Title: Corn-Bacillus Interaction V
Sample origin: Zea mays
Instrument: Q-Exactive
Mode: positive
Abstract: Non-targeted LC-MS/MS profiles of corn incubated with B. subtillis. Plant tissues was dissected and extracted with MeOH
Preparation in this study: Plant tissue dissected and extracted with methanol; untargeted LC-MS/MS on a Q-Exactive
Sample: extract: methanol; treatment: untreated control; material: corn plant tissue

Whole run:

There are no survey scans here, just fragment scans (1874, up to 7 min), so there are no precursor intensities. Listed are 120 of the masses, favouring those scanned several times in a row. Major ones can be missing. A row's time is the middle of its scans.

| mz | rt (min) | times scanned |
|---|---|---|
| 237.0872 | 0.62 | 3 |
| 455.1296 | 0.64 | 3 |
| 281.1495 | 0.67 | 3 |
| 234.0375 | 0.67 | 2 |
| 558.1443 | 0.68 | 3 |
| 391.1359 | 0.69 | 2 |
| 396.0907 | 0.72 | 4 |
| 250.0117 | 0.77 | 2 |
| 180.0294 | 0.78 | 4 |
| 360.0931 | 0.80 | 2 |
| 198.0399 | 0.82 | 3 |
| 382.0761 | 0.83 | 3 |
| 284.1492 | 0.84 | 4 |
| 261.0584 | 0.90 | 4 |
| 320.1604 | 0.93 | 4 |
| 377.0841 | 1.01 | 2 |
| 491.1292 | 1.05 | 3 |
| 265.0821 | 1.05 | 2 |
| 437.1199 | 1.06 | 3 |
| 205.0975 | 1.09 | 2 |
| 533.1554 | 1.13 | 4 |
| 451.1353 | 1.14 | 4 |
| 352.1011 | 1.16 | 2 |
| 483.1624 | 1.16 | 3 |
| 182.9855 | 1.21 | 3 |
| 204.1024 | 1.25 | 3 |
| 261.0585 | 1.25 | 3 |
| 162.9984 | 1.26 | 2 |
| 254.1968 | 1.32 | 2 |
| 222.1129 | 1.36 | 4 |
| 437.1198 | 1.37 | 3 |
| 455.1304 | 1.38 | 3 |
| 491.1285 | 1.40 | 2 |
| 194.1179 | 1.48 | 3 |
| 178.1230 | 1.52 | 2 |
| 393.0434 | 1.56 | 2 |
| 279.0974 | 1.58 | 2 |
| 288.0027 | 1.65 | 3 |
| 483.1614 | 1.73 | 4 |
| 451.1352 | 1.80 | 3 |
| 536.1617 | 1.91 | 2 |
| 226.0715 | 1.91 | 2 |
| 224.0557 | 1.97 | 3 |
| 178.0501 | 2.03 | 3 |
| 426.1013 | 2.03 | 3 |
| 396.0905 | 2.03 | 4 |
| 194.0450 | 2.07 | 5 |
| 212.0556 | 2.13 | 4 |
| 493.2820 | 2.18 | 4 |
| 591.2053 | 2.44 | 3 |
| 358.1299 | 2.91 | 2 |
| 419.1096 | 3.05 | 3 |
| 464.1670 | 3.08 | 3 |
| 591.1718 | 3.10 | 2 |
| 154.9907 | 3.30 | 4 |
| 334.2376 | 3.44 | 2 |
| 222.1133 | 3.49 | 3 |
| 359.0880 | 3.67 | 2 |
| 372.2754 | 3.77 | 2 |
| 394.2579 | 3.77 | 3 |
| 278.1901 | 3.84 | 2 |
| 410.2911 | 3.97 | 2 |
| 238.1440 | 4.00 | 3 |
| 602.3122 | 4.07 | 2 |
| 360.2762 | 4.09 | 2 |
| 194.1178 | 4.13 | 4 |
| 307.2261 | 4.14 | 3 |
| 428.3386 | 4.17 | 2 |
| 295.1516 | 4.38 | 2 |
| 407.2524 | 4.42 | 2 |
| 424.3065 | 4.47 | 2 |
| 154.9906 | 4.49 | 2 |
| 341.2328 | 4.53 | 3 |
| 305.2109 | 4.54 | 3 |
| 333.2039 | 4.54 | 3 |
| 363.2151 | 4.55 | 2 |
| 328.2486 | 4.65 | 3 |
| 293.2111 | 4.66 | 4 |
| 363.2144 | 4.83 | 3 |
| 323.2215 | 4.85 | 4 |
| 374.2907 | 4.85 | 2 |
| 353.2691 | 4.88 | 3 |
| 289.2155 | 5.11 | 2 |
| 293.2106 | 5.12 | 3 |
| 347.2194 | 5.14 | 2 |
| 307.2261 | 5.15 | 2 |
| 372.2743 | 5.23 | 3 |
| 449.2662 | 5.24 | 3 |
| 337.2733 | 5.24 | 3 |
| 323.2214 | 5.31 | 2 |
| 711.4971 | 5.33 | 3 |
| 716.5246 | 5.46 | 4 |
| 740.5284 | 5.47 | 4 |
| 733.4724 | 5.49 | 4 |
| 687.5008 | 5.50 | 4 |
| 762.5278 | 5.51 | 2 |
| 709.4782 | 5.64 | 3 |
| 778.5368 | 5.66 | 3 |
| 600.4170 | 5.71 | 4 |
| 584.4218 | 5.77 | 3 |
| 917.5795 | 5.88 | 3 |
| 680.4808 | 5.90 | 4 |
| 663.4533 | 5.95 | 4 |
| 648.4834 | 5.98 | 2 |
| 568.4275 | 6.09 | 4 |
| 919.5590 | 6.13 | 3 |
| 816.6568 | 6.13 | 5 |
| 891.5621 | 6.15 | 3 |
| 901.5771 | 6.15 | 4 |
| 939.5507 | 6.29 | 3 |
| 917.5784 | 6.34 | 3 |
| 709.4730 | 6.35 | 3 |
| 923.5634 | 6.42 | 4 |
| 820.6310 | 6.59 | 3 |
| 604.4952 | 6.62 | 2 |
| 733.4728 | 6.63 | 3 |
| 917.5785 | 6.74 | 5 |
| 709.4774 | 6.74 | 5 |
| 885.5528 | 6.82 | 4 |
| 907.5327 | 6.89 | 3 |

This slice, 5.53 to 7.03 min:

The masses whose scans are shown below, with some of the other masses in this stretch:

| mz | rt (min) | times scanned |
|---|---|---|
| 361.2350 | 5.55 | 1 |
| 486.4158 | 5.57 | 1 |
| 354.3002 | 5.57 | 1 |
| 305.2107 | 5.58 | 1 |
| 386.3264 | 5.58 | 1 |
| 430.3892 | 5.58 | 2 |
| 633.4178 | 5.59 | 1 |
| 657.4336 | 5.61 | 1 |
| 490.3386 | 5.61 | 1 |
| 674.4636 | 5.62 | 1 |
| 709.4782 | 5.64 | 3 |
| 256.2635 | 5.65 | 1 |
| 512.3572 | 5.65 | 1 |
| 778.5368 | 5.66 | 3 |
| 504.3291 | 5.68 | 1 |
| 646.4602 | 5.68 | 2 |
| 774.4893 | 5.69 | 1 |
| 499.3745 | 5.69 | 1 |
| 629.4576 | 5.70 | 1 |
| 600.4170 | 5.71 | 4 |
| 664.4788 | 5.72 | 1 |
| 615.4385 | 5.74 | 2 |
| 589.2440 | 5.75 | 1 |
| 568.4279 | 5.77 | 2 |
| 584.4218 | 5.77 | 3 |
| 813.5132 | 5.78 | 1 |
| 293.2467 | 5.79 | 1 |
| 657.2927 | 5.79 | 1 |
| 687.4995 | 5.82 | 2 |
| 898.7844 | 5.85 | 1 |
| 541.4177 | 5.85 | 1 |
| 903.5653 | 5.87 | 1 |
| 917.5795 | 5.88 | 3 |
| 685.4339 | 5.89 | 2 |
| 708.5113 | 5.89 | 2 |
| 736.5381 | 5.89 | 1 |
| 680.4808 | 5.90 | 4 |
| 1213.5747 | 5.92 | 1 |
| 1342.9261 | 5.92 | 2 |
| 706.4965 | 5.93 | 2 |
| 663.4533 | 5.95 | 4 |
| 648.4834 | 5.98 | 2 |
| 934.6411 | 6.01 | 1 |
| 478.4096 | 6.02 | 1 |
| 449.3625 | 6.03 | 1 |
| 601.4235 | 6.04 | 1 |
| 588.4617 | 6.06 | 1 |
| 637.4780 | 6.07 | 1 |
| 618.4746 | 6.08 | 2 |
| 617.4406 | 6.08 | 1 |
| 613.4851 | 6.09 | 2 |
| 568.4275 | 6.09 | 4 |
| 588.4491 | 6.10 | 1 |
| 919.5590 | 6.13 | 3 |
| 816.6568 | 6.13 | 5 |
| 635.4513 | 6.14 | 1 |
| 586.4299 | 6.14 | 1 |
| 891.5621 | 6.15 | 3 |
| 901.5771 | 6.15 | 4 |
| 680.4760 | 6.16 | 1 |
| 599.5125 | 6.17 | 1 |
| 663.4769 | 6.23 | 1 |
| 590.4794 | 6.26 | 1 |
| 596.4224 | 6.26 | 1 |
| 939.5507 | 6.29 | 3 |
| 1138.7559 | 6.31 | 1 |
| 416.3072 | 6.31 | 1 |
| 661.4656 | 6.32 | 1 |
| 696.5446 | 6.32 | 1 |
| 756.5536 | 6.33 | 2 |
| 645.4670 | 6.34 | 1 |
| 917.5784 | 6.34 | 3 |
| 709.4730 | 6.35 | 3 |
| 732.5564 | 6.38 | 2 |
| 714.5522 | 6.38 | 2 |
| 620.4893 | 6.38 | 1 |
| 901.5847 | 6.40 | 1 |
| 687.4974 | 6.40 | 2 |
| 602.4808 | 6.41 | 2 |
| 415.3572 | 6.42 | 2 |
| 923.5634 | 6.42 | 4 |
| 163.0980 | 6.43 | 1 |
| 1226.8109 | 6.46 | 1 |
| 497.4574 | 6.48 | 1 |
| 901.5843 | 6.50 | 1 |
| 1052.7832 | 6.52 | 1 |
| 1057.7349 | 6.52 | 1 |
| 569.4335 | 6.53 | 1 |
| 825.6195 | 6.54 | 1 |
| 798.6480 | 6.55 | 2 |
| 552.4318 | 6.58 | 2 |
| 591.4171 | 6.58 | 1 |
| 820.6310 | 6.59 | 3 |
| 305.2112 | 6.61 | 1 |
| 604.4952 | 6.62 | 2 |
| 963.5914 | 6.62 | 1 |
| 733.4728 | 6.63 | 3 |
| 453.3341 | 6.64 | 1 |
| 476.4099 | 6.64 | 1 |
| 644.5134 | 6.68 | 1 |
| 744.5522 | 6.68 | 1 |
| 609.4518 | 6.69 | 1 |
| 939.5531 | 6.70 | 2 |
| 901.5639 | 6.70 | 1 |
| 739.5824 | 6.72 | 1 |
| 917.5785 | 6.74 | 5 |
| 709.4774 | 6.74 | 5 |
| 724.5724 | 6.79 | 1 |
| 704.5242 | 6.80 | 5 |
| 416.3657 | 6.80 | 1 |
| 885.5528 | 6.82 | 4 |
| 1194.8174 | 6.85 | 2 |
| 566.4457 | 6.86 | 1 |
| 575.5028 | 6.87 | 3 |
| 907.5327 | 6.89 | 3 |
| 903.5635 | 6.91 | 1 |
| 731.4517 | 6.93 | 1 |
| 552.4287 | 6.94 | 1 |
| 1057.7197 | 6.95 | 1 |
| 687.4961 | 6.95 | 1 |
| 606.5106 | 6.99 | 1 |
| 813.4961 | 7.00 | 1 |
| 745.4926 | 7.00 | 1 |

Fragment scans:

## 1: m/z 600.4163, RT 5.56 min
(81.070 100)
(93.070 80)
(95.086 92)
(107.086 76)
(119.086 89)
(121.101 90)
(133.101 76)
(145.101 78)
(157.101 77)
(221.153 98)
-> Low-mass fragments fit 157.101 C12H13+, 145.101 C11H13+, 133.101 C10H13+, 121.101 C9H13+, 119.086 C9H11+, 107.086 C8H11+, 95.086 C7H11+, 93.070 C7H9+, 81.070 C6H9+. Tentative formulas, best first: C36H59NO4P+, score 0.09. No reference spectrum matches.

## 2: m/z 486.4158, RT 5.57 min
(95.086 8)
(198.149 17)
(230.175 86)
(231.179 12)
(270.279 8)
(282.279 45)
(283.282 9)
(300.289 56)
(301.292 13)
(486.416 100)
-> A weak lead: Cer 28:1;O4, C28H55NO5, [M+H]+. Confidence 0.54.
Peak assignments: 95.086 = C7H11+; 198.149 = C11H20NO2+; 230.175 = C12H24NO3+; 270.279 = C17H36NO+; 282.279 = C18H36NO+; 300.289 = C18H38NO2+ loss of C10H18O3; 486.416 = C28H56NO5+ precursor

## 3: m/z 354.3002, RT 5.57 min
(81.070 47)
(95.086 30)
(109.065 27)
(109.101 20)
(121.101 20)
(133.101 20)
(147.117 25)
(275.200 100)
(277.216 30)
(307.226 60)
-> C21H40NO3+; most likely C21H36O3 as [M+NH4]+. No structure assigned. Confidence 0.82.
Peak assignments: 81.070 = C6H9+; 95.086 = C7H11+; 109.065 = C7H9O+; 109.101 = C8H13+; 121.101 = C9H13+; 133.101 = C10H13+; 147.117 = C11H15+; 277.216 = C18H29O2+

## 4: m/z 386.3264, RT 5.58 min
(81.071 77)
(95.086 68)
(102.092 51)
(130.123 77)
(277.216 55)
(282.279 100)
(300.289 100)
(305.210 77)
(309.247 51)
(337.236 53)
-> Tentative composition C22H44NO4+. A better scan would help confirm this. Confidence 0.80.
Peak assignments: 81.071 = C6H9+; 95.086 = C7H11+; 102.092 = C5H12NO+; 130.123 = C7H16NO+; 282.279 = C18H36NO+ loss of C4H8O3; 300.289 = C18H38NO2+ loss of C4H6O2

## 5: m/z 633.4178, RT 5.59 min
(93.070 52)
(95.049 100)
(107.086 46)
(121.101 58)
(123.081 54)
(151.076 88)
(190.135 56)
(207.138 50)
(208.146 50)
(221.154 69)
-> C31H62NaO11+; most likely C31H62O11 as [M+Na]+. No structure assigned. Another ion of the same compound would help confirm this. Confidence 0.77.
Peak assignments: 93.070 = C7H9+; 95.049 = C6H7O+; 107.086 = C8H11+; 121.101 = C9H13+; 123.081 = C8H11O+; 151.076 = C9H11O2+; 190.135 = C13H18O+•; 207.138 = C13H19O2+; 208.146 = C13H20O2+•; 221.154 = C14H21O2+

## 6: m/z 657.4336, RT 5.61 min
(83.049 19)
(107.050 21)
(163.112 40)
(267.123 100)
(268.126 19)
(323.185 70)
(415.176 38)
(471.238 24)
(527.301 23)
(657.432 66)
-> Tentatively CC(C)(C)c1cc(CCC(=O)OCC(CO)(CO)COC(=O)CCc2cc(C(C)(C)C)c(O)c(C(C)(C)C)c2)cc(C(C)(C)C)c1O (C39H60O8, [M+H]+). Confidence 0.61. Class: Benzene and substituted derivatives.
Peak assignments: 83.049 = C5H7O+; 163.112 = C11H15O+; 267.123 = C14H19O5+; 323.185 = C18H27O5+; 415.176 = C23H27O7+; 471.238 = C27H35O7+ loss of C12H26O; 527.301 = C31H43O7+ loss of C8H18O; 657.432 = C39H61O8+ precursor
Chance of each structure for C39H60O8 [M+H]+: CC(C)(C)c1cc(CCC(=O)OCC(CO)(CO)COC(=O)CCc2cc(C(C)(C)C)c(O)c(C(C)(C)C)c2)cc(C(C)(C)C)c1O, p=0.61; CC(C)(C)c1cc(CCC(=O)OCC(C)(COC(=O)CCc2cc(C(C)(C)C)c(O)c(C(C)(C)C)c2)C(O)O)cc(C(C)(C)C)c1O, p=0.07; none of these, p=0.32

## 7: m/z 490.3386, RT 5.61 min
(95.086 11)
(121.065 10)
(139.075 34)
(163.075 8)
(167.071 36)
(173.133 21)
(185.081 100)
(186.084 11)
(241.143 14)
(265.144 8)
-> C25H48NO8+; most likely C25H44O8 as [M+NH4]+. No structure assigned. Confidence 0.88.
Peak assignments: 95.086 = C7H11+; 121.065 = C8H9O+; 139.075 = C8H11O2+; 163.075 = C10H11O2+; 167.071 = C9H11O3+; 173.133 = C13H17+; 185.081 = C9H13O4+; 241.143 = C13H21O4+; 265.144 = C15H21O4+

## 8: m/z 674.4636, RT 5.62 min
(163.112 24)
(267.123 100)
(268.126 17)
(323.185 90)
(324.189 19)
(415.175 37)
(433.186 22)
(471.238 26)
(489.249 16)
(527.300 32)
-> Elutes with scan 6, and the two masses fit one molecule, C39H60O8, as [M+H]+ there and [M+NH4]+ here. [M+NH4]+ of C39H60O8, probably CC(C)(C)c1cc(CCC(=O)OCC(CO)(CO)COC(=O)CCc2cc(C(C)(C)C)c(O)c(C(C)(C)C)c2)cc(C(C)(C)C)c1O. Confidence 0.75.
Peak assignments: 163.112 = C11H15O+; 267.123 = C14H19O5+; 323.185 = C18H27O5+; 433.186 = C23H29O8+; 489.249 = C27H37O8+ loss of C12H27N
Chance of each structure for C39H60O8 [M+NH4]+: CC(C)(C)c1cc(CCC(=O)OCC(CO)(CO)COC(=O)CCc2cc(C(C)(C)C)c(O)c(C(C)(C)C)c2)cc(C(C)(C)C)c1O, p=0.75; none of these, p=0.25

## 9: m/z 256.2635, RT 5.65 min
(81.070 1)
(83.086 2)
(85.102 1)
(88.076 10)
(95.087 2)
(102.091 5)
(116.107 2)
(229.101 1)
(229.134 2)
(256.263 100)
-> [M+H]+ of C16H33NO; probably Palmitamide, CCCCCCCCCCCCCCCC(N)=O or a near isomer. Confidence 0.75.
Peak assignments: 81.070 = C6H9+; 83.086 = C6H11+ loss of C10H23NO; 85.102 = C6H13+ loss of C10H21NO; 88.076 = C4H10NO+ loss of C12H24; 95.087 = C7H11+; 102.091 = C5H12NO+ loss of C11H22; 116.107 = C6H14NO+ loss of C10H20; 256.263 = C16H34NO+ precursor

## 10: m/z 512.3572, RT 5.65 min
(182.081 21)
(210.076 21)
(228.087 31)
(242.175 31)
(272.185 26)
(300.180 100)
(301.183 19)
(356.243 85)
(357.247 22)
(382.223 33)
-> C28H50NO7+; most likely C28H49NO7 as [M+H]+. No structure assigned. A better scan would help confirm this. Confidence 0.71.
Peak assignments: 182.081 = C9H12NO3+; 210.076 = C10H12NO4+; 228.087 = C10H14NO5+; 242.175 = C13H24NO3+; 272.185 = C14H26NO4+; 300.180 = C15H26NO5+; 356.243 = C19H34NO5+ loss of C9H16O2; 382.223 = C20H32NO6+ loss of C8H18O

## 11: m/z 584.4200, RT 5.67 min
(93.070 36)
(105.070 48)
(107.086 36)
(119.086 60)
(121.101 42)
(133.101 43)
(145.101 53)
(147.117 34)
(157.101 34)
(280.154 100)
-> Low-mass fragments fit 157.101 C12H13+, 147.117 C11H15+, 145.101 C11H13+, 133.101 C10H13+, 121.101 C9H13+, 119.086 C9H11+, 107.086 C8H11+, 105.070 C8H9+, 93.070 C7H9+. Tentative formulas, best first: C32H58NO8+, score 0.12. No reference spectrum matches.

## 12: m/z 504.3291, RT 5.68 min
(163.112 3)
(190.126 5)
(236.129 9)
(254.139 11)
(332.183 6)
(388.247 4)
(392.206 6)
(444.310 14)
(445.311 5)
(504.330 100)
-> Tentative composition C27H47NNaO6+. A better scan would help confirm this. Confidence 0.77.
Peak assignments: 163.112 = C11H15O+; 236.129 = C13H18NO3+; 254.139 = C13H20NO4+; 332.183 = C17H27NNaO4+ loss of C10H20O2; 388.247 = C21H35NNaO4+ loss of C6H12O2; 392.206 = C19H31NNaO6+ loss of C8H16; 444.310 = C25H43NNaO4+ loss of C2H4O2; 504.330 = C27H47NNaO6+ precursor

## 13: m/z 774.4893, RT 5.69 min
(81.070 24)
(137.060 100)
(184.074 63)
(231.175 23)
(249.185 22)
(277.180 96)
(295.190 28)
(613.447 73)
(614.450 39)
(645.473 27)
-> Low-mass fragments fit 81.070 C6H9+. No formula scored well. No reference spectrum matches.

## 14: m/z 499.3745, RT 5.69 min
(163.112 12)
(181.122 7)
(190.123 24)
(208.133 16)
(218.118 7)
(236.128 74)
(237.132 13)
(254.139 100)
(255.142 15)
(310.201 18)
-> Tentative composition C27H51N2O6+. Confidence 0.61.
Peak assignments: 163.112 = C11H15O+; 181.122 = C11H17O2+; 190.123 = C12H16NO+; 208.133 = C12H18NO2+; 218.118 = C13H16NO2+; 236.128 = C13H18NO3+; 254.139 = C13H20NO4+; 310.201 = C17H28NO4+ loss of C10H23NO2

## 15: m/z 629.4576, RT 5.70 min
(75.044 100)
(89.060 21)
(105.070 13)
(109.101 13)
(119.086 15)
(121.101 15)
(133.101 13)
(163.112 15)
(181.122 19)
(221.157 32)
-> Low-mass fragments fit 133.101 C10H13+, 121.101 C9H13+, 119.086 C9H11+, 109.101 C8H13+, 105.070 C8H9+, 89.060 C4H9O2+, 75.044 C3H7O2+. No formula scored well. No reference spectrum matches.

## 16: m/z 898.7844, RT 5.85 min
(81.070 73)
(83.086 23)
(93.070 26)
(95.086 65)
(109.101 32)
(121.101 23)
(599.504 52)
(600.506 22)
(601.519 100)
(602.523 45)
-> Level 3: TG 54:5 | C57H100O6 | [M+NH4]+.
Peak assignments: 81.070 = C6H9+; 83.086 = C6H11+; 93.070 = C7H9+; 95.086 = C7H11+; 109.101 = C8H13+; 121.101 = C9H13+; 599.504 = C39H67O4+; 601.519 = C39H69O4+

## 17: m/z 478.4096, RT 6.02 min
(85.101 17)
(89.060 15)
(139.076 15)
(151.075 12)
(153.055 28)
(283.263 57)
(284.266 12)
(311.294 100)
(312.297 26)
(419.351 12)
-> Tentative composition C26H56NO6+. Much of the strong signal is not assigned to this ion.

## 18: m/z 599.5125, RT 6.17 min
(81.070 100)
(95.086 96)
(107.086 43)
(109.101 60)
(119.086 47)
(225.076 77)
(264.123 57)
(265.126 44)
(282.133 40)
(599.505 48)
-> Low-mass fragments fit 119.086 C9H11+, 109.101 C8H13+, 107.086 C8H11+, 95.086 C7H11+, 81.070 C6H9+. No formula scored well. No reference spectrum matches.

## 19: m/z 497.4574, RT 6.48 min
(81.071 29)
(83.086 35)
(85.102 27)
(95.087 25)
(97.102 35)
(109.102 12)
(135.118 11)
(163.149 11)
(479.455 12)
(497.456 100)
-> Tentative composition C31H61O4+. Confidence 0.51.
Peak assignments: 81.071 = C6H9+; 83.086 = C6H11+; 85.102 = C6H13+; 95.087 = C7H11+; 97.102 = C7H13+; 109.102 = C8H13+; 135.118 = C10H15+; 163.149 = C12H19+; 497.456 = C31H61O4+ precursor

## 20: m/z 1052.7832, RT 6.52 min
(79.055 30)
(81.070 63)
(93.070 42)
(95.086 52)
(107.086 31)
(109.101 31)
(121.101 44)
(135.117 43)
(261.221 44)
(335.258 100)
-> Low-mass fragments fit 135.117 C10H15+, 121.101 C9H13+, 109.101 C8H13+, 107.086 C8H11+, 95.086 C7H11+, 93.070 C7H9+, 81.070 C6H9+, 79.055 C6H7+. No formula scored well. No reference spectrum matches.

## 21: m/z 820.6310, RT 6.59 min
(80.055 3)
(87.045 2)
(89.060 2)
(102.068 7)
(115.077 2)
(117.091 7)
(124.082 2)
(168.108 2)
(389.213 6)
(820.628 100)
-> Probably HexCer 40:2;O3, C46H87NO9, as [M+Na]+. Another ion of the same compound would help confirm this. Confidence 0.85.
Peak assignments: 87.045 = C4H7O2+; 117.091 = C6H13O2+; 820.628 = C46H87NNaO9+ precursor

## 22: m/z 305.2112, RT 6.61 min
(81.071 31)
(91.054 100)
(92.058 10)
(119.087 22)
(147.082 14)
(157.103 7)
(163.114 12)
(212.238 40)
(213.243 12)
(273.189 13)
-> C19H29O3+; most likely C19H28O3 as [M+H]+. No structure assigned. A better scan would help confirm this. Confidence 0.71.
Peak assignments: 81.071 = C6H9+; 91.054 = C7H7+; 119.087 = C9H11+ loss of C10H18O3; 147.082 = C10H11O+ loss of C9H18O2

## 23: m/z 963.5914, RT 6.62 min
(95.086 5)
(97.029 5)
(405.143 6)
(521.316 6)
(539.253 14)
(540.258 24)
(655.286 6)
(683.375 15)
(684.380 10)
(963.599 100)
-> Low-mass fragments fit 97.029 C5H5O2+, 95.086 C7H11+. No formula scored well. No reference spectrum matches.

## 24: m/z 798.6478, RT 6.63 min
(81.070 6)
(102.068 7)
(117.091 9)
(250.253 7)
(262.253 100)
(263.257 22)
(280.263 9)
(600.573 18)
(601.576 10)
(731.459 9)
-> Comes out with scan 21, and together they fit one molecule, C46H87NO9, as [M+Na]+ there and [M+H]+ here. A weak lead: HexCer 40:2;O3, C46H87NO9, [M+H]+. A better scan would help confirm this. Confidence 0.57.
Peak assignments: 81.070 = C6H9+; 117.091 = C6H13O2+; 250.253 = C17H32N+; 262.253 = C18H32N+; 280.263 = C18H34NO+; 600.573 = C40H74NO2+ loss of C6H14O7; 601.576 = C37H77O5+ loss of C9H11NO4

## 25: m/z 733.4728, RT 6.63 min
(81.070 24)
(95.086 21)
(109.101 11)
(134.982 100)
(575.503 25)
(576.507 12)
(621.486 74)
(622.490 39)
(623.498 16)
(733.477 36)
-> [M+Na]+ of C40H71O8P; a weak lead is CCCCCC=CCC=CCCCCCCCC(=O)OCC(COP(=O)(O)OC)OC(=O)CCCCCCCC=CCC=CCCCCC or something close to it. A better scan would help confirm this. Confidence 0.54.
Peak assignments: 81.070 = C6H9+; 95.086 = C7H11+; 109.101 = C8H13+; 134.982 = CH5NaO4P+; 623.498 = C39H68NaO4+ loss of CH3O4P; 733.477 = C40H71NaO8P+ precursor

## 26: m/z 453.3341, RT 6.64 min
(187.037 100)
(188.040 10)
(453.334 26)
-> C28H46NaO3+; most likely C28H46O3 as [M+Na]+. No structure assigned. Another ion of the same compound would help confirm this. Confidence 0.71.
Peak assignments: 187.037 = C9H8NaO3+; 453.334 = C28H46NaO3+ precursor

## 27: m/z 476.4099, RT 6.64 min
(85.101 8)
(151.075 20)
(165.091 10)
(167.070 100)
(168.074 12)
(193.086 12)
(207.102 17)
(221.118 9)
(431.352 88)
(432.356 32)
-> Tentative composition C30H54NO3+. The call may need more than this one scan. Confidence 0.55.
Peak assignments: 85.101 = C6H13+; 151.075 = C9H11O2+; 165.091 = C10H13O2+; 167.070 = C9H11O3+; 193.086 = C11H13O3+; 207.102 = C12H15O3+; 221.118 = C13H17O3+; 431.352 = C28H47O3+ loss of C2H7N

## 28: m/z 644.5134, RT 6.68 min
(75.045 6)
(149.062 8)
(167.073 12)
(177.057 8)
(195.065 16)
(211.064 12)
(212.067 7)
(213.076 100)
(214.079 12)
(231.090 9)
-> C36H70NO8+; most likely C36H66O8 as [M+NH4]+. No structure assigned. Confidence 0.75.
Peak assignments: 75.045 = C3H7O2+; 167.073 = C12H9N+•; 195.065 = C10H11O4+; 213.076 = C10H13O5+

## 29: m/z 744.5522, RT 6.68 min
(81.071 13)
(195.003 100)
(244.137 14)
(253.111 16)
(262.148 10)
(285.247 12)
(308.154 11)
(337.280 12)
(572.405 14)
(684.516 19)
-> Low-mass fragments fit 81.071 C6H9+. No formula scored well. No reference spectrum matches.

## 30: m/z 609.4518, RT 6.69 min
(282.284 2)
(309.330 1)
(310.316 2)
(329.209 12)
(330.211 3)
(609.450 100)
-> Tentative composition C37H62NaO5+. Another ion of the same compound would help confirm this. Confidence 0.84.
Peak assignments: 329.209 = C19H30NaO3+; 609.450 = C37H62NaO5+ precursor

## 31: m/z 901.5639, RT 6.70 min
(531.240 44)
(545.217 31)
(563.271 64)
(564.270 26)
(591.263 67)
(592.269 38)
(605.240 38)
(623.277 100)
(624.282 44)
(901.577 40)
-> No formula scored well. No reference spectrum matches.

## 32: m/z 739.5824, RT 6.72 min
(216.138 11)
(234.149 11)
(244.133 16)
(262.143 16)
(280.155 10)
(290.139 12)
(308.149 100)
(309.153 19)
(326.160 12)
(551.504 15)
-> Tentative formulas, best first: C42H79N2O8+, score 0.16. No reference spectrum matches.

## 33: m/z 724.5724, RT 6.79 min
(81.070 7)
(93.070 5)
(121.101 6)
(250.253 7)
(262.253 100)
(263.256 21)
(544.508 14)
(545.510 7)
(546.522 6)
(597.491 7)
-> Probably HexCer 36:3;O2, C42H77NO8, as [M+H]+. Confidence 0.71.
Peak assignments: 81.070 = C6H9+; 93.070 = C7H9+; 121.101 = C9H13+; 250.253 = C17H32N+; 262.253 = C18H32N+; 544.508 = C36H66NO2+ loss of C6H12O6; 545.510 = C40H65+; 546.522 = C36H68NO2+ loss of C6H10O6; 597.491 = C39H65O4+

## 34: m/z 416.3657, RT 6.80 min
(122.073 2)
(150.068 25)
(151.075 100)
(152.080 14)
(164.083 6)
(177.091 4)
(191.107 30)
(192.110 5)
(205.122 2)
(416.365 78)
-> Tentative formulas, best first: C24H51NO2P+, score 0.09. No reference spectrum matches.

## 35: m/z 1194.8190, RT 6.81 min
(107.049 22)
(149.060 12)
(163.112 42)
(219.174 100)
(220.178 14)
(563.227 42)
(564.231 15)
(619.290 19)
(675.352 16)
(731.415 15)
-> [M+NH4]+ of C73H108O12, probably Antioxidant 1010, CC(C)(C)c1cc(CCC(=O)OCC(COC(=O)CCc2cc(C(C)(C)C)c(O)c(C(C)(C)C)c2)(COC(=O)CCc2cc(C(C)(C)C)c(O)c(C(C)(C)C)c2)COC(=O)CCc2cc(C(C)(C)C)c(O)c(C(C)(C)C)c2)cc(C(C)(C)C)c1O. Confidence 0.84.
Peak assignments: 107.049 = C7H7O+ hydroxybenzyl; 149.060 = C9H9O2+; 163.112 = C11H15O+; 219.174 = C15H23O+; 675.352 = C40H51O9+; 731.415 = C44H59O9+
Chance of each structure for C73H108O12 [M+NH4]+: Antioxidant 1010, CC(C)(C)c1cc(CCC(=O)OCC(COC(=O)CCc2cc(C(C)(C)C)c(O)c(C(C)(C)C)c2)(COC(=O)CCc2cc(C(C)(C)C)c(O)c(C(C)(C)C)c2)COC(=O)CCc2cc(C(C)(C)C)c(O)c(C(C)(C)C)c2)cc(C(C)(C)C)c1O, p=0.84; none of these, p=0.16

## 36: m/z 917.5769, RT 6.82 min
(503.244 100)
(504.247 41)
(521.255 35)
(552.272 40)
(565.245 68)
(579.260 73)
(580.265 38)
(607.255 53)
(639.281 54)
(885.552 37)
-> Tentative composition C56H77N4O7+. Confidence 0.54.
Peak assignments: 565.245 = C33H33N4O5+; 579.260 = C34H35N4O5+; 580.265 = C34H36N4O5+•; 607.255 = C35H35N4O6+; 639.281 = C36H39N4O7+; 885.552 = C55H73N4O6+ loss of CH4O
Chance of each structure for C56H76N4O7 [M+H]+: C=Cc1c(C)c2cc3nc(c4c5nc(cc6[nH]c(cc1[nH]2)c(C)c6CC)C(C)=C5C(=O)OC4(OC)C(=O)OC)C(CCC(=O)OCC=C(C)CCCC(C)CCCC(C)CCCC(C)C)C3C, p=0.26; C=Cc1c2[nH]c(c1C)C=C1N=C(C(=C(O)C(=O)OC)C3=NC(=CC4=NC(=C2)C(C)=C4CC)C(C)=C3C(=O)OC)C(CCC(=O)OCC=C(C)CCCC(C)CCCC(C)CCCC(C)C)C1C, p=0.04; none of these, p=0.70

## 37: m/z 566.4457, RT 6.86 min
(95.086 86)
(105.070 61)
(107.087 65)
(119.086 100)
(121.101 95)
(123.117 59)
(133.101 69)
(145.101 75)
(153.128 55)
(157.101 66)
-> Low-mass fragments fit 157.101 C12H13+, 145.101 C11H13+, 133.101 C10H13+, 123.117 C9H15+, 121.101 C9H13+, 119.086 C9H11+, 105.070 C8H9+, 95.086 C7H11+. No formula scored well. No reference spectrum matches.

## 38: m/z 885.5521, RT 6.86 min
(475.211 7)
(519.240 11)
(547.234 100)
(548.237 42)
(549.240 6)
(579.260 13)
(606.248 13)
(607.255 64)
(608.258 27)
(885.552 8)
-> C55H73N4O6+; most likely C55H72N4O6 as [M+H]+. No structure assigned. Confidence 0.88.
Peak assignments: 519.240 = C32H31N4O3+; 547.234 = C33H31N4O4+; 579.260 = C34H35N4O5+; 606.248 = C35H34N4O6+•; 607.255 = C35H35N4O6+; 885.552 = C55H73N4O6+ precursor

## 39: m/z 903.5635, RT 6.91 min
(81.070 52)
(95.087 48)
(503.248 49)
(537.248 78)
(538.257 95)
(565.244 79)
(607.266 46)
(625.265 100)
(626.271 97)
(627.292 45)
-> C55H75N4O7+; most likely C55H74N4O7 as [M+H]+. No structure assigned. A better scan would help confirm this. Confidence 0.70.
Peak assignments: 81.070 = C6H9+; 95.087 = C7H11+; 537.248 = C32H33N4O4+; 565.244 = C33H33N4O5+; 607.266 = C38H39O7+; 625.265 = C35H37N4O7+; 626.271 = C35H38N4O7+•; 627.292 = C36H41N3O7+•
Chance of each structure for C55H74N4O7 [M+H]+: C=Cc1c(C)c2cc3nc(c4c5nc(cc6[nH]c(cc1[nH]2)c(C)c6CC)C(C)=C5C(=O)OC4(O)C(=O)OC)C(CCC(=O)OCC=C(C)CCCC(C)CCCC(C)CCCC(C)C)C3C, p=0.07; CCC1=C(C)C2=NC1=CC1=C(C)C3=C(O)C(O)(C(=O)OC)C(=C4NC(=CC5=NC(=C2)C(C(C)=O)=C5C)C(C)C4CCC(=O)OCC=C(C)CCCC(C)CCCC(C)CCCC(C)C)C3=N1, p=0.04; none of these, p=0.89

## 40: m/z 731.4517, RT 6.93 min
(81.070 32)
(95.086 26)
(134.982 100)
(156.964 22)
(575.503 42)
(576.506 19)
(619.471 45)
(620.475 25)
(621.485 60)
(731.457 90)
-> Low-mass fragments fit 95.086 C7H11+, 81.070 C6H9+. No formula scored well. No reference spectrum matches.

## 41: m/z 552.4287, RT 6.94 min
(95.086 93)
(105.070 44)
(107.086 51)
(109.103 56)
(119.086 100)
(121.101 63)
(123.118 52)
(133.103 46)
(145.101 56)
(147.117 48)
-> Low-mass fragments fit 147.117 C11H15+, 145.101 C11H13+, 121.101 C9H13+, 119.086 C9H11+, 107.086 C8H11+, 105.070 C8H9+, 95.086 C7H11+. No formula scored well. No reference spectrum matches.

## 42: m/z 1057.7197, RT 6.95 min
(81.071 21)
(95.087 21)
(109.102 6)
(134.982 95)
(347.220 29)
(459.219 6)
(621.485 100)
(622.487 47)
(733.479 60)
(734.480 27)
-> Low-mass fragments fit 109.102 C8H13+, 95.087 C7H11+, 81.071 C6H9+. No formula scored well. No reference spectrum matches.

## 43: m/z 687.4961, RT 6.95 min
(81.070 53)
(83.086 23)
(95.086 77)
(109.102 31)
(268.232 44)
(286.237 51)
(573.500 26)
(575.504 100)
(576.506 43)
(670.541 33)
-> C38H72O8P+; most likely C38H71O8P as [M+H]+. No structure assigned. A better scan would help confirm this. Confidence 0.79.
Peak assignments: 81.070 = C6H9+; 83.086 = C6H11+; 95.086 = C7H11+; 109.102 = C8H13+; 573.500 = C34H70O4P+ loss of C4H2O4; 575.504 = C37H67O4+ loss of CH5O4P
Chance of each structure for C38H71O8P [M+H]+: CCCCCC=CCC=CCCCCCCCC(=O)OC(COC(=O)CCCCCCCCCCCCCCC)COP(=O)(O)OC, p=0.15; CCCCCCCC=CCCCCCCCC(=O)OCC(COP(=O)(O)OC)OC(=O)CCCCCCCC=CCCCCCCC, p=0.03; none of these, p=0.82

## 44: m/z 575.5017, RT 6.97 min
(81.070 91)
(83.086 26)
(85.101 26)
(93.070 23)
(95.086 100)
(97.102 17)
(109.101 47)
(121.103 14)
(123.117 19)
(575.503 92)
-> Low-mass fragments fit 123.117 C9H15+, 109.101 C8H13+, 97.102 C7H13+, 95.086 C7H11+, 93.070 C7H9+, 85.101 C6H13+, 83.086 C6H11+, 81.070 C6H9+. No formula scored well. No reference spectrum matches.

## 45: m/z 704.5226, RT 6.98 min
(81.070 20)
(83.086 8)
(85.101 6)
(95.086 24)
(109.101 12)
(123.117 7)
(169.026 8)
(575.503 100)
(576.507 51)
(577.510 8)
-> [M+NH4]+ of C38H71O8P; a weak lead is CCCCCC=CCC=CCCCCCCCC(=O)OC(COC(=O)CCCCCCCCCCCCCCC)COP(=O)(O)OC or something close to it. Confidence 0.54. Class: Glycerophospholipids.
Peak assignments: 81.070 = C6H9+; 83.086 = C6H11+; 85.101 = C6H13+; 95.086 = C7H11+; 109.101 = C8H13+; 123.117 = C9H15+; 169.026 = C4H10O5P+; 575.503 = C37H67O4+

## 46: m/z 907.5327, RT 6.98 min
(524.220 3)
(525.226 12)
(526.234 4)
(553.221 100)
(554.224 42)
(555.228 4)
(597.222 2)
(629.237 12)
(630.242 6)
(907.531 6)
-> Appears at about the same time as scan 38, and together they fit one molecule, C55H72N4O6, as [M+H]+ there and [M+Na]+ here. So this ion is probably C55H72N4NaO6+.
Chance of each structure for C55H72N4O6 [M+Na]+: Pheophytin-b, C=Cc1c(C)c2cc3nc(c4c5[nH]c(cc6nc(cc1[nH]2)C(C=O)=C6CC)c(C)c5C(=O)C4C(=O)OC)C(CCC(=O)OCC=C(C)CCCC(C)CCCC(C)CCCC(C)C)C3C, p=0.13; none of these, p=0.87

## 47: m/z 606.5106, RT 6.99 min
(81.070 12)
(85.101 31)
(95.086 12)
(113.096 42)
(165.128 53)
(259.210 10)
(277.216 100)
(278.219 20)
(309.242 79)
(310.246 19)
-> C37H68NO5+; most likely C37H64O5 as [M+NH4]+. No structure assigned. Confidence 0.78.
Peak assignments: 81.070 = C6H9+; 85.101 = C6H13+; 95.086 = C7H11+; 113.096 = C7H13O+; 165.128 = C11H17O+; 277.216 = C18H29O2+; 309.242 = C19H33O3+

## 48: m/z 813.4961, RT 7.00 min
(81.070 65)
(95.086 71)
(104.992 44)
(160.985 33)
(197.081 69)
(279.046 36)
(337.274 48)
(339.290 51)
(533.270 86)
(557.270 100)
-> Low-mass fragments fit 95.086 C7H11+, 81.070 C6H9+. No formula scored well. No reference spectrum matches.

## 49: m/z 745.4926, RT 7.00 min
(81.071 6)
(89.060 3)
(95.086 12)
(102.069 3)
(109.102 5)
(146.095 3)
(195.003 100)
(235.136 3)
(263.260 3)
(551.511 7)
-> Low-mass fragments fit 95.086 C7H11+, 81.071 C6H9+. No formula scored well. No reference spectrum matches.

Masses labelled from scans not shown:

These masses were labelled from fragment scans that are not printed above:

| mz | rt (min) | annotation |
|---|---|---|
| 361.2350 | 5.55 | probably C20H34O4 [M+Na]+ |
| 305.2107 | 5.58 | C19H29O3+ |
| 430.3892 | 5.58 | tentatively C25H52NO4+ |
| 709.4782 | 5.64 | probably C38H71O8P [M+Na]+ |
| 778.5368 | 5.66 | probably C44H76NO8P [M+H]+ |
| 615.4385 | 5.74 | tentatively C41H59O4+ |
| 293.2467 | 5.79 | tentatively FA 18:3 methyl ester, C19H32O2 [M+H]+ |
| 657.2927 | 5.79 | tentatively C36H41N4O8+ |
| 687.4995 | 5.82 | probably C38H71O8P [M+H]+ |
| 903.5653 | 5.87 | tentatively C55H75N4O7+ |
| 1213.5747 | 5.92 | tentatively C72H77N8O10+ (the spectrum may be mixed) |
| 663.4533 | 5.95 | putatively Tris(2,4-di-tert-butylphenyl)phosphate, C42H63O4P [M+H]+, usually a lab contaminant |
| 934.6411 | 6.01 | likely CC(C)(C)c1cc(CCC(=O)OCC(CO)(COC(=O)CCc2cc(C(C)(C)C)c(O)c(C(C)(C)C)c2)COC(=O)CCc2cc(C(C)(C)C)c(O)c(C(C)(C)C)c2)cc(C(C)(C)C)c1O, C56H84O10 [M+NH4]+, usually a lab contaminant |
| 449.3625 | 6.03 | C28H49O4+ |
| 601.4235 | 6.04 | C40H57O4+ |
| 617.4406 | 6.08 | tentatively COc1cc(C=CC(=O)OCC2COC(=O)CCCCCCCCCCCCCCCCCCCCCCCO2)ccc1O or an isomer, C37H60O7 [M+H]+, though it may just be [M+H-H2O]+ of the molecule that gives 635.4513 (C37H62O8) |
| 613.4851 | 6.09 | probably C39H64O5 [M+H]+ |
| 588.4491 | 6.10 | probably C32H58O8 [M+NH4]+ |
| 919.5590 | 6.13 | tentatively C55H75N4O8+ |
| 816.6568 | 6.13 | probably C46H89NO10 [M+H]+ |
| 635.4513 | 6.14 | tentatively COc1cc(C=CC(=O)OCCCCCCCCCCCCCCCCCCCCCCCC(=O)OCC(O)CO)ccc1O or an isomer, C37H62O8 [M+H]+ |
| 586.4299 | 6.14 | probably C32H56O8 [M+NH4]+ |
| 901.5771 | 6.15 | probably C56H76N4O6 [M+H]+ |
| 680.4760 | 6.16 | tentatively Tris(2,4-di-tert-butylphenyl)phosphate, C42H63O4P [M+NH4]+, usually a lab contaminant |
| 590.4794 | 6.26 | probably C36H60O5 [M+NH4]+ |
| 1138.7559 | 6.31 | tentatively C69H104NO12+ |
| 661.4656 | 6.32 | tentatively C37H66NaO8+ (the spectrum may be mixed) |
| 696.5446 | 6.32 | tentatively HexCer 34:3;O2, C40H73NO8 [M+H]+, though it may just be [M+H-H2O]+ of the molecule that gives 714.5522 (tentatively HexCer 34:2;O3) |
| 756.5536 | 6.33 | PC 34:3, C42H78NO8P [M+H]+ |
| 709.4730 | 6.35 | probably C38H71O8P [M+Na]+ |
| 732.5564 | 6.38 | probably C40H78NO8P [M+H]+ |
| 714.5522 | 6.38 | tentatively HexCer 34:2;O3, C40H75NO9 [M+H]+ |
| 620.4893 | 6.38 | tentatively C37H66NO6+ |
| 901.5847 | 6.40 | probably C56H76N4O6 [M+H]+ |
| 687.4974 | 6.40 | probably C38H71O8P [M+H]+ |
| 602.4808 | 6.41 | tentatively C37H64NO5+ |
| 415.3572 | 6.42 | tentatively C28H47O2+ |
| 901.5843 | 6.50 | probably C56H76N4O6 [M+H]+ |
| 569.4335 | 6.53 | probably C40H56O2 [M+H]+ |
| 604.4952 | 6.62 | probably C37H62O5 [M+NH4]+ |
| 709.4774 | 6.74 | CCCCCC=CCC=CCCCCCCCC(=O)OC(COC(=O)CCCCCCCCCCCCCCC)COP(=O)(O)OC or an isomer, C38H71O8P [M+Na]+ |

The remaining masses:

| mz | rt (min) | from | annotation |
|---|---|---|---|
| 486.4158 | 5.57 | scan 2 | tentatively Cer 28:1;O4, C28H55NO5 [M+H]+ |
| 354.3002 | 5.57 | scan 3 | probably C21H36O3 [M+NH4]+ |
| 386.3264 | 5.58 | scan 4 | tentatively C22H44NO4+ |
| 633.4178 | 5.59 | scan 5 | probably C31H62O11 [M+Na]+ |
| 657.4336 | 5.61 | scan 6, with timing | probably [M+H]+ of the molecule that gives 674.4636 (C39H60O8), usually a lab contaminant |
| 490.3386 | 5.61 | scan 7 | probably C25H44O8 [M+NH4]+ |
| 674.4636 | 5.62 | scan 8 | likely CC(C)(C)c1cc(CCC(=O)OCC(CO)(CO)COC(=O)CCc2cc(C(C)(C)C)c(O)c(C(C)(C)C)c2)cc(C(C)(C)C)c1O, C39H60O8 [M+NH4]+, usually a lab contaminant |
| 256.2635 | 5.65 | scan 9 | likely Palmitamide or an isomer, C16H33NO [M+H]+, usually a lab contaminant |
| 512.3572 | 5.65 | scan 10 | probably C28H49NO7 [M+H]+ |
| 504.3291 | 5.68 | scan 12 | tentatively C27H47NNaO6+ |
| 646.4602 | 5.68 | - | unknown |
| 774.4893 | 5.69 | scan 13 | unknown |
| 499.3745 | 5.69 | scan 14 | tentatively C27H51N2O6+ |
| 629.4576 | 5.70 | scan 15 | unknown |
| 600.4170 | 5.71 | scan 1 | unknown |
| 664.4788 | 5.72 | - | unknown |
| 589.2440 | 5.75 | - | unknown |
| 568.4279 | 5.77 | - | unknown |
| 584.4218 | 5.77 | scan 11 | unknown |
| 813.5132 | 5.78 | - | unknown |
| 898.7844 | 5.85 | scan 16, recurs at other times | TG 54:5, C57H100O6 [M+NH4]+ (perhaps background, or a peak's tail) |
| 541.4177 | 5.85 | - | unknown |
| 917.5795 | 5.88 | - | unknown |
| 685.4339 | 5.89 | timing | probably [M+Na]+ of the molecule that gives 663.4533 (putatively Tris(2,4-di-tert-butylphenyl)phosphate), usually a lab contaminant |
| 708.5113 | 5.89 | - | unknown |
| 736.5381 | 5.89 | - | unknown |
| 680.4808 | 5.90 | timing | probably [M+NH4]+ of the molecule that gives 663.4533 (putatively Tris(2,4-di-tert-butylphenyl)phosphate), usually a lab contaminant |
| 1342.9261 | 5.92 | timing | probably [2M+NH4]+ of the molecule that gives 663.4533 (putatively Tris(2,4-di-tert-butylphenyl)phosphate), usually a lab contaminant |
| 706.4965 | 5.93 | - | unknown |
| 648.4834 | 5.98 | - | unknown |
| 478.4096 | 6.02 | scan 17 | tentatively C26H56NO6+ (the spectrum may be mixed) |
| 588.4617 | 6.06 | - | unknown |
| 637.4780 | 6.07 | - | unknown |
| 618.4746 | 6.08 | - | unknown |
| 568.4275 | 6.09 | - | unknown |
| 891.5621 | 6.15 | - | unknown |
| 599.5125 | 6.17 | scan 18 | unknown |
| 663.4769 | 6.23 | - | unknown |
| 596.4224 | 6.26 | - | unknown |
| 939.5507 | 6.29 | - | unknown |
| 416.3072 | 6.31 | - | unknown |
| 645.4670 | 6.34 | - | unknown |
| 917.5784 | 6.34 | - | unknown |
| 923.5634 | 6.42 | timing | probably [M+Na]+ of the molecule that gives 901.5843 (C56H76N4O6) |
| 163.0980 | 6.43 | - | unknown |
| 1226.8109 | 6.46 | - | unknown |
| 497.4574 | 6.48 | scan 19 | tentatively C31H61O4+ |
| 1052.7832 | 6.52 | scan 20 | unknown |
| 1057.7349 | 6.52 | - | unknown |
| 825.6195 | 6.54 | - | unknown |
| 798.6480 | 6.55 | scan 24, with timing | probably [M+H]+ of the molecule that gives 820.6310 (likely HexCer 40:2;O3) |
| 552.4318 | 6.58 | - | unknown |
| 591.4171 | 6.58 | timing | probably [M+Na]+ of the molecule that gives 569.4335 (C40H56O2) |
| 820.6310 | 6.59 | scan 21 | likely HexCer 40:2;O3, C46H87NO9 [M+Na]+ |
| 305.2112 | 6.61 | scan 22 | probably C19H28O3 [M+H]+ |
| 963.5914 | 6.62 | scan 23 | unknown |
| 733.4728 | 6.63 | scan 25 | tentatively CCCCCC=CCC=CCCCCCCCC(=O)OCC(COP(=O)(O)OC)OC(=O)CCCCCCCC=CCC=CCCCCC or an isomer, C40H71O8P [M+Na]+ |
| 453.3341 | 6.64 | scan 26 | probably C28H46O3 [M+Na]+ |
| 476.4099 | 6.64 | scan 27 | tentatively C30H54NO3+ |
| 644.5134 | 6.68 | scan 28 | probably C36H66O8 [M+NH4]+ |
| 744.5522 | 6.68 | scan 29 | unknown |
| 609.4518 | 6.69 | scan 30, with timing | probably [M+Na]+ of the molecule that gives 604.4952 (C37H62O5) |
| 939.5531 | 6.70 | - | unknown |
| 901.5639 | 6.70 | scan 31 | unknown |
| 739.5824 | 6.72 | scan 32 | unknown |
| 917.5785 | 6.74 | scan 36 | tentatively C56H77N4O7+ |
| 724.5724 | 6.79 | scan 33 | likely HexCer 36:3;O2, C42H77NO8 [M+H]+ |
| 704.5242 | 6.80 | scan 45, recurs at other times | tentatively CCCCCC=CCC=CCCCCCCCC(=O)OC(COC(=O)CCCCCCCCCCCCCCC)COP(=O)(O)OC or an isomer, C38H71O8P [M+NH4]+ (perhaps background, or a peak's tail) |
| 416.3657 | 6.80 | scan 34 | unknown |
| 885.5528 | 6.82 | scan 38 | probably C55H72N4O6 [M+H]+ |
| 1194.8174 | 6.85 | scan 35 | likely Antioxidant 1010, C73H108O12 [M+NH4]+, usually a lab contaminant |
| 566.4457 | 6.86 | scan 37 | unknown |
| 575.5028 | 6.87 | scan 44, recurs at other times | unknown (perhaps background, or a peak's tail) |
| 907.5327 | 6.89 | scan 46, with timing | probably [M+Na]+ of the molecule that gives 885.5528 (C55H72N4O6) |
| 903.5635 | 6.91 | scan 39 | probably C55H74N4O7 [M+H]+ |
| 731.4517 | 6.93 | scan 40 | unknown |
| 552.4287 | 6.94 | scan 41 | unknown |
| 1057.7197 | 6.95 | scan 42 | unknown |
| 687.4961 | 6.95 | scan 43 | probably C38H71O8P [M+H]+ |
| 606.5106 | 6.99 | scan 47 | probably C37H64O5 [M+NH4]+ |
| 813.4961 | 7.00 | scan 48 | unknown |
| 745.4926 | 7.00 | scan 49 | unknown |

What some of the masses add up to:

- At 5.62 min, 2 masses probably come from one molecule, likely CC(C)(C)c1cc(CCC(=O)OCC(CO)(CO)COC(=O)CCc2cc(C(C)(C)C)c(O)c(C(C)(C)C)c2)cc(C(C)(C)C)c1O (C39H60O8), usually a lab contaminant: 674.4636 [M+NH4]+ and 657.4336 [M+H]+.
- At 5.95 min, 4 masses probably come from one molecule, putatively Tris(2,4-di-tert-butylphenyl)phosphate (C42H63O4P), usually a lab contaminant: 663.4533 [M+H]+, 685.4339 [M+Na]+, 680.4808 [M+NH4]+ and 1342.9261 [2M+NH4]+.
- At 6.50 min, 2 masses probably come from one molecule, C56H76N4O6: 901.5843 [M+H]+ and 923.5634 [M+Na]+.
- At 6.53 min, 2 masses probably come from one molecule, C40H56O2: 569.4335 [M+H]+ and 591.4171 [M+Na]+.
- At 6.59 min, 2 masses probably come from one molecule, likely HexCer 40:2;O3 (C46H87NO9): 820.6310 [M+Na]+ and 798.6480 [M+H]+.
- At 6.62 min, 2 masses probably come from one molecule, C37H62O5: 604.4952 [M+NH4]+ and 609.4518 [M+Na]+.
- At 6.82 min, 2 masses probably come from one molecule, C55H72N4O6: 885.5528 [M+H]+ and 907.5327 [M+Na]+.